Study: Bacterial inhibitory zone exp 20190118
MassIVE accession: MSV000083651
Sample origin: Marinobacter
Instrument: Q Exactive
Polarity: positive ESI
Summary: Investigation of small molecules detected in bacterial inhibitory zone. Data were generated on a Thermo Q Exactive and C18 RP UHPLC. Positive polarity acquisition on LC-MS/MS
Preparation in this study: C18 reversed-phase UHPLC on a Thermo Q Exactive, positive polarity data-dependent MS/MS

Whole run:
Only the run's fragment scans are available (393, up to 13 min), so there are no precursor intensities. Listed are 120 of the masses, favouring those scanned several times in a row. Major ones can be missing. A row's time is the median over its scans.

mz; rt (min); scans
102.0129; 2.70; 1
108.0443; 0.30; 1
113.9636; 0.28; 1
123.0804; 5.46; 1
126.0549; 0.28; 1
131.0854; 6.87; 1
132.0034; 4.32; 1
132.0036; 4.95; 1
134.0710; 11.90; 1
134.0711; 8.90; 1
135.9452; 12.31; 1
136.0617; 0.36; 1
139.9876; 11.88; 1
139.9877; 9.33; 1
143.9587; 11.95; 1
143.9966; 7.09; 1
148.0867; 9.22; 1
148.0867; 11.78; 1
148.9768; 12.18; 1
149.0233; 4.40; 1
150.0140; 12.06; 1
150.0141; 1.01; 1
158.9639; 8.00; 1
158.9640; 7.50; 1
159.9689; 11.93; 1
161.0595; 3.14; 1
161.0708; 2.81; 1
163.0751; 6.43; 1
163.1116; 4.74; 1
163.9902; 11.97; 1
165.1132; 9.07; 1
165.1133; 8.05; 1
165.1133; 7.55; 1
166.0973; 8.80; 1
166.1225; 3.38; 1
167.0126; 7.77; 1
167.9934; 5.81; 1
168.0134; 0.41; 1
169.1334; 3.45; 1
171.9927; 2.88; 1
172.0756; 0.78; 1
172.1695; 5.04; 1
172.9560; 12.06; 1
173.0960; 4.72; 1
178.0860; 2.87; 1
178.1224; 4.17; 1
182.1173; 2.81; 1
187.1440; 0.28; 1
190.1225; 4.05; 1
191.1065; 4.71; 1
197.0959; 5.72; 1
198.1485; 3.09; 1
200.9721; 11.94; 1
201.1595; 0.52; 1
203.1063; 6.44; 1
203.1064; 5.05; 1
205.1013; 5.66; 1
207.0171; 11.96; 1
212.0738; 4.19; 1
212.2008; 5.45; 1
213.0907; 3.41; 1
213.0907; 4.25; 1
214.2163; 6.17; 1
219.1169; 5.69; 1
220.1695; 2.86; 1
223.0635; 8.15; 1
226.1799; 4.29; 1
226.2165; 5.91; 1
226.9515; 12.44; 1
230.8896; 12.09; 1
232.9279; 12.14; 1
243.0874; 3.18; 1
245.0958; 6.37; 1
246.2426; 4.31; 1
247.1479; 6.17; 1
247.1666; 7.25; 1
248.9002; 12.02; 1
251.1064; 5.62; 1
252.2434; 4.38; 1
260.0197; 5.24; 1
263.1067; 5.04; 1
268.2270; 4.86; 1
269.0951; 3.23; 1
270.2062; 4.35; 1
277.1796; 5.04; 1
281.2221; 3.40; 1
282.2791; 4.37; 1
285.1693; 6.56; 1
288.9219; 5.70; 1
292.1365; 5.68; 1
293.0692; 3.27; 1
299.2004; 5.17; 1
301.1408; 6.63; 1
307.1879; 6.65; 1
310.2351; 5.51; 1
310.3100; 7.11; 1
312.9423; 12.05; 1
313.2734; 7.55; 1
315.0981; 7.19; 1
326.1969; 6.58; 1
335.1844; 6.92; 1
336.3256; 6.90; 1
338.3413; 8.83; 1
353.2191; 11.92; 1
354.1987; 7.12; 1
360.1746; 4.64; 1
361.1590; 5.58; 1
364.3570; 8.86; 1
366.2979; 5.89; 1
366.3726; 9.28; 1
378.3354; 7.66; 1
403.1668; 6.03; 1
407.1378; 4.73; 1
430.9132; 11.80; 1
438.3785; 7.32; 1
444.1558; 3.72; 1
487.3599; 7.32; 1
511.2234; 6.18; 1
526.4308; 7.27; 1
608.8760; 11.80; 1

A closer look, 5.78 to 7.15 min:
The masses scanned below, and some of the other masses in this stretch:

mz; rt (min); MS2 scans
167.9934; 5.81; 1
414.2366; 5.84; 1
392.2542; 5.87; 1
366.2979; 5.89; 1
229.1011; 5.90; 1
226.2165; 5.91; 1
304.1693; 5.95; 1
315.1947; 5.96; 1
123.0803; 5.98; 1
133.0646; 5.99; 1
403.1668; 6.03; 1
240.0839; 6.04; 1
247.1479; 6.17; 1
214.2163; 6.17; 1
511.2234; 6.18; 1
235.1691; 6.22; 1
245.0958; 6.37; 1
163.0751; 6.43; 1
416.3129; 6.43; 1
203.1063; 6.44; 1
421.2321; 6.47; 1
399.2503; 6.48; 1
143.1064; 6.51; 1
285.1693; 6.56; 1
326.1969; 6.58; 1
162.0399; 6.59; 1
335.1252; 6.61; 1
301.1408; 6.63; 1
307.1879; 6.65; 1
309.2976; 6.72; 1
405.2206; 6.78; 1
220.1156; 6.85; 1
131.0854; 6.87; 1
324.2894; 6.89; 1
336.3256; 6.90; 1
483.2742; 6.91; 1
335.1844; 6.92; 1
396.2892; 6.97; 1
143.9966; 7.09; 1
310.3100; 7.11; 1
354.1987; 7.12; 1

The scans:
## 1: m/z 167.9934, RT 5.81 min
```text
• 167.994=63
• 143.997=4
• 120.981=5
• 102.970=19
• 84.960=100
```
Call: Reads as inorganic or metal-containing ion.

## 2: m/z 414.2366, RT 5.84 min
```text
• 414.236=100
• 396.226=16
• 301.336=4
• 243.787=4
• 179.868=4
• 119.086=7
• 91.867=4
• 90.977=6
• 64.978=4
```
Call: Tentative composition C21H33N3NaO4+. Another ion of the same compound would help confirm this.

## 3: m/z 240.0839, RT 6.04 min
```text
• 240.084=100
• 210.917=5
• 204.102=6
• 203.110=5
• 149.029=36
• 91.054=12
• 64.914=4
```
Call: Likely formula C15H13NS ([M+H]+, ion C15H14NS+).
Assigned peaks: 240.084: precursor | 149.029: C8H7NS+• | 91.054: C7H7+
Candidates for C15H13NS [M+H]+, with the chance of each: 2-(2-phenylethyl)-1,3-benzothiazole, c1ccc(CCc2nc3ccccc3s2)cc1 20% | none of these 80%

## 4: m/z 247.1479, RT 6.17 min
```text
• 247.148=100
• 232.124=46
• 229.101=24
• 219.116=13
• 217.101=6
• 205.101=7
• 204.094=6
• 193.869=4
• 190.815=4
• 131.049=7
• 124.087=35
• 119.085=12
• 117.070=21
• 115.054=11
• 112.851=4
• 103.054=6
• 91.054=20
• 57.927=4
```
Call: Precursor loses C2H4 to 219.116, C3H6 to 205.101. By mass alone: 117.070 C9H9+, 115.054 C9H7+, 103.054 C8H7+, 91.054 C7H7+. No confident formula. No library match.

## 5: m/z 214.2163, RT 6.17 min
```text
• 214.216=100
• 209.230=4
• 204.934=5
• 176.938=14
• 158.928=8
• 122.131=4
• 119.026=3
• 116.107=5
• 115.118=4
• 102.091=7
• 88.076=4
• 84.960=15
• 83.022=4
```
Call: Tentative composition C13H28NO+. The call may need more than this one scan.

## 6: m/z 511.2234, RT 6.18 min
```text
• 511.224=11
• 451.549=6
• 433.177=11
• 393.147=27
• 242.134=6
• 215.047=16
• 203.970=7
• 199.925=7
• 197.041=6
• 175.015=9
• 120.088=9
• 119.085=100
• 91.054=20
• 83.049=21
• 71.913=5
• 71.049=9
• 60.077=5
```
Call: Tentative composition C29H36O6P+.
Assigned peaks: 511.224: precursor | 433.177: C23H30O6P+ (loss of C6H6) | 215.047: C9H12O4P+ | 175.015: C6H8O4P+ | 119.085: C9H11+ | 91.054: C7H7+ | 83.049: C5H7O+ | 71.049: C4H7O+
Candidates for C29H35O6P [M+H]+, with the chance of each: CC(C)(c1ccccc1)c1ccc(OP2(=O)OCC(CO)(CO)CO2)c(C(C)(C)c2ccccc2)c1 (in silico) 10% | none of these 90%

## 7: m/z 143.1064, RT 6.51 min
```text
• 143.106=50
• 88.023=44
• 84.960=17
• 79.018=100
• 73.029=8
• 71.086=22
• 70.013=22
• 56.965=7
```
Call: Ion formula C8H15O2+; adduct and structure open. This scan alone may not settle the call. Some main peaks are unassigned, so the spectrum may be mixed.

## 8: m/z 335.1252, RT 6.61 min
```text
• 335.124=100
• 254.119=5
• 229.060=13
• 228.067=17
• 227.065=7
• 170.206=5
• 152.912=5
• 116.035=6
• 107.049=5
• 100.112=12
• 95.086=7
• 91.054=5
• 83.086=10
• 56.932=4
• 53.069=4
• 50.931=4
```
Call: By mass alone: 107.049 C7H7O+, 100.112 C6H14N+, 95.086 C7H11+, 91.054 C7H7+, 83.086 C6H11+. No confident formula. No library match.

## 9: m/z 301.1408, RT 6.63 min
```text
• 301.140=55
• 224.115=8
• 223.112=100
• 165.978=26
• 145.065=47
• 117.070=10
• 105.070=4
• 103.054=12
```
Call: By mass alone: 117.070 C9H9+, 103.054 C8H7+. No confident formula. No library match.

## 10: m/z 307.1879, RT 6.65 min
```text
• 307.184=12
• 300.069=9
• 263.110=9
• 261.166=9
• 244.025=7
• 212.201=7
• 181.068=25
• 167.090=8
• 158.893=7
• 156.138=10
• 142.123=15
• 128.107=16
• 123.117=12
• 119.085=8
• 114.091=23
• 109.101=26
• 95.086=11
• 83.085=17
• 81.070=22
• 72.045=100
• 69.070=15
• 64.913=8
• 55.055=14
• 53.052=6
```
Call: By mass alone: 142.123 C8H16NO+, 128.107 C7H14NO+, 123.117 C9H15+, 114.091 C6H12NO+, 109.101 C8H13+, 95.086 C7H11+, 83.085 C6H11+, 81.070 C6H9+, 72.045 C3H6NO+, 69.070 C5H9+, 55.055 C4H7+. No confident formula. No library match.

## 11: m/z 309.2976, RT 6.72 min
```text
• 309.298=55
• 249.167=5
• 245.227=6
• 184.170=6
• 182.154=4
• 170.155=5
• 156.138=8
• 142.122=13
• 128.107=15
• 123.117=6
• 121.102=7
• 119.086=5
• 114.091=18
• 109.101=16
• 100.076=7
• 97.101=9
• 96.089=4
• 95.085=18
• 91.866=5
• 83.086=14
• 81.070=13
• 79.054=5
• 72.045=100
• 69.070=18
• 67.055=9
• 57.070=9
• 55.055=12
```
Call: By mass alone: 109.101 C8H13+, 97.101 C7H13+, 95.085 C7H11+, 83.086 C6H11+, 81.070 C6H9+, 72.045 C3H6NO+, 69.070 C5H9+, 67.055 C5H7+, 57.070 C4H9+, 55.055 C4H7+. No confident formula. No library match.

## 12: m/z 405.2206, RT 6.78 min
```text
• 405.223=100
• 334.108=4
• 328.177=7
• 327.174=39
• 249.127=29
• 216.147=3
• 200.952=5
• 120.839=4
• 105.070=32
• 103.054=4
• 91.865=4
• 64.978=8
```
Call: Tentative composition C30H29O+.
Assigned peaks: 405.223: precursor | 327.174: C24H23O+ (loss of C6H6) | 249.127: C18H17O+ | 105.070: C8H9+ | 103.054: C8H7+

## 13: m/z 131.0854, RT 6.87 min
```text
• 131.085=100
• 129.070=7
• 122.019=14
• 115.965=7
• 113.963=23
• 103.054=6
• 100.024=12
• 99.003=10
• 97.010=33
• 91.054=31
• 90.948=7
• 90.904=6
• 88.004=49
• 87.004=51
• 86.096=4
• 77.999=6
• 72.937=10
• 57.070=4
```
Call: Tentative composition C10H11+. Some main peaks are unassigned, so the spectrum may be mixed.

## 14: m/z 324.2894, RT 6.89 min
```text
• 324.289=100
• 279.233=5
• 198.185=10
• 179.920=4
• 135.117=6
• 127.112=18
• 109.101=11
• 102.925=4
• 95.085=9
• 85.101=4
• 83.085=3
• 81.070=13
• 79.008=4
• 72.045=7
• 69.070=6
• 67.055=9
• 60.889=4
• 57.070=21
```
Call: Tentatively the lipid FA 18:2;O amide of dimethylamine (C20H37NO2, [M+H]+).
Assigned peaks: 324.289: precursor | 279.233: C18H31O2+ (loss of C2H7N) | 198.185: C12H24NO+ | 135.117: C10H15+ | 127.112: C8H15O+ | 109.101: C8H13+ | 95.085: C7H11+ | 85.101: C6H13+ | 83.085: C6H11+ | 81.070: C6H9+ | 72.045: C3H6NO+ | 69.070: C5H9+ | 67.055: C5H7+ | 57.070: C4H9+

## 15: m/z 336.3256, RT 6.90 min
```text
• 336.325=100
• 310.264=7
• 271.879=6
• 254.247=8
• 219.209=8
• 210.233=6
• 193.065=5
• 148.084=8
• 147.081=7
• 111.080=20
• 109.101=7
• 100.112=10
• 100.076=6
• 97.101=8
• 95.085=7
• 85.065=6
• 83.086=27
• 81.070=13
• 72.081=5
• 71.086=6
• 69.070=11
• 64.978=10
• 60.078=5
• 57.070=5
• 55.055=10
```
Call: Likely formula C22H41NO ([M+H]+, ion C22H42NO+). This scan alone may not settle the call.
Assigned peaks: 336.325: precursor | 254.247: C16H32NO+ (loss of C6H10) | 111.080: C7H11O+ | 109.101: C8H13+ | 100.112: C6H14N+ | 100.076: C5H10NO+ | 97.101: C7H13+ | 95.085: C7H11+ | 85.065: C5H9O+ | 83.086: C6H11+ | 81.070: C6H9+ | 72.081: C4H10N+ | 71.086: C5H11+ | 69.070: C5H9+ | 57.070: C4H9+ | 55.055: C4H7+

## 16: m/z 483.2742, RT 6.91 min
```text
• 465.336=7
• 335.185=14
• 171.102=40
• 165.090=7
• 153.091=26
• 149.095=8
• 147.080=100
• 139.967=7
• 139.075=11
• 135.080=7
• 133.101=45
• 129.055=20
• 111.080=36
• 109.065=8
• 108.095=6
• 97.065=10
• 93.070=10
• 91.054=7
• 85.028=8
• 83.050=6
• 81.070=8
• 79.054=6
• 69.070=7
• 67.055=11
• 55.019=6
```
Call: Tentative composition C29H39O6+.
Assigned peaks: 335.185: C19H27O5+ | 171.102: C9H15O3+ | 165.090: C10H13O2+ | 153.091: C9H13O2+ | 149.095: C10H13O+ | 147.080: C10H11O+ | 139.075: C8H11O2+ | 135.080: C9H11O+ | 133.101: C10H13+ | 129.055: C6H9O3+ | 111.080: C7H11O+ | 109.065: C7H9O+ | 97.065: C6H9O+ | 93.070: C7H9+ | 91.054: C7H7+ | 85.028: C4H5O2+ | 83.050: C5H7O+ | 81.070: C6H9+ | 79.054: C6H7+ | 69.070: C5H9+ | 67.055: C5H7+ | 55.019: C3H3O+
Candidates for C29H38O6 [M+H]+, with the chance of each: C=CCC1OC(c2ccc(CCC)cc2)OC2C(C(O)CO)OC(c3ccc(CCC)cc3)OC12 10% | none of these 90%

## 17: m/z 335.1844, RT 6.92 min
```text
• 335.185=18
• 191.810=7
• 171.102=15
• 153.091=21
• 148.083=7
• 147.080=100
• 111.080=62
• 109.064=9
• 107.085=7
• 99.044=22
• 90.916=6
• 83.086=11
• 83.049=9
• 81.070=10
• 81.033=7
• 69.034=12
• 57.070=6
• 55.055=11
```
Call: Tentative composition C19H27O5+.
Assigned peaks: 335.185: precursor | 171.102: C9H15O3+ | 153.091: C9H13O2+ | 147.080: C10H11O+ | 111.080: C7H11O+ | 109.064: C7H9O+ | 107.085: C8H11+ | 99.044: C5H7O2+ | 83.086: C6H11+ | 83.049: C5H7O+ | 81.070: C6H9+ | 81.033: C5H5O+ | 69.034: C4H5O+ | 57.070: C4H9+ | 55.055: C4H7+

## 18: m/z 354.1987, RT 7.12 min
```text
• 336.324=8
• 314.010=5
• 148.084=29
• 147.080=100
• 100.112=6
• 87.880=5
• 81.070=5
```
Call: By mass alone: 100.112 C6H14N+, 81.070 C6H9+. No confident formula. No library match.

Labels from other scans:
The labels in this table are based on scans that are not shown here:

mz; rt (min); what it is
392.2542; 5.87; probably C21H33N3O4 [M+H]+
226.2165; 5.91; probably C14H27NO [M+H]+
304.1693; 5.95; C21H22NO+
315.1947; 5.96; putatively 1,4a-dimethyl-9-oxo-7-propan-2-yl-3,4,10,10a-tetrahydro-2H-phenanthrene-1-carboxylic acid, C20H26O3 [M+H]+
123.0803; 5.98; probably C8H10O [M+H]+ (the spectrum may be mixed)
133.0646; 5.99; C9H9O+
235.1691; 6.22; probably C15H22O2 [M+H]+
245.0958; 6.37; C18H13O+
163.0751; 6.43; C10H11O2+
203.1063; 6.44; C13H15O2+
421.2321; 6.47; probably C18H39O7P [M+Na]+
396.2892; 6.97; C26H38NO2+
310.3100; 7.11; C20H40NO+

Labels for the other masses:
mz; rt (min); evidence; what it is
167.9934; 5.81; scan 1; probably an inorganic or metal-containing ion
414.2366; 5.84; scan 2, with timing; probably [M+Na]+ of the molecule that gives 392.2542 (C21H33N3O4)
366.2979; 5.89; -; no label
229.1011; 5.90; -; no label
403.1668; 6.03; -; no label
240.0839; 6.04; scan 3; probably C15H13NS [M+H]+
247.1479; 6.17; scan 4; no label
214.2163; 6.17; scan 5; tentatively C13H28NO+
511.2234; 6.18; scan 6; tentatively C29H36O6P+
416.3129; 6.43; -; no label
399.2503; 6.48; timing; probably [M+H]+ of the molecule that gives 421.2321 (C18H39O7P)
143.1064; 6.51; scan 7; probably C8H15O2+ (the spectrum may be mixed)
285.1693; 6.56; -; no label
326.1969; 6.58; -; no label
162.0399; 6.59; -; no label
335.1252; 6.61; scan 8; no label
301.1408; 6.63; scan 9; no label
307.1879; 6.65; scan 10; no label
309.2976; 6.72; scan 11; no label
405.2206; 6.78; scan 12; tentatively C30H29O+
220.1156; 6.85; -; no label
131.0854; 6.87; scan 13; tentatively C10H11+ (the spectrum may be mixed)
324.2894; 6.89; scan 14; tentatively FA 18:2;O amide of dimethylamine, C20H37NO2 [M+H]+
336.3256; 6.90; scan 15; probably C22H41NO [M+H]+
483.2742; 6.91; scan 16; tentatively C29H39O6+
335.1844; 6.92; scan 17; tentatively C19H27O5+
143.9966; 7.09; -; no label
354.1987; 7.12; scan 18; no label

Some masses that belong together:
- At 5.87 min, 2 masses probably come from one molecule, C21H33N3O4: 392.2542 [M+H]+ and 414.2366 [M+Na]+.
- At 6.47 min, 2 masses probably come from one molecule, C18H39O7P: 421.2321 [M+Na]+ and 399.2503 [M+H]+.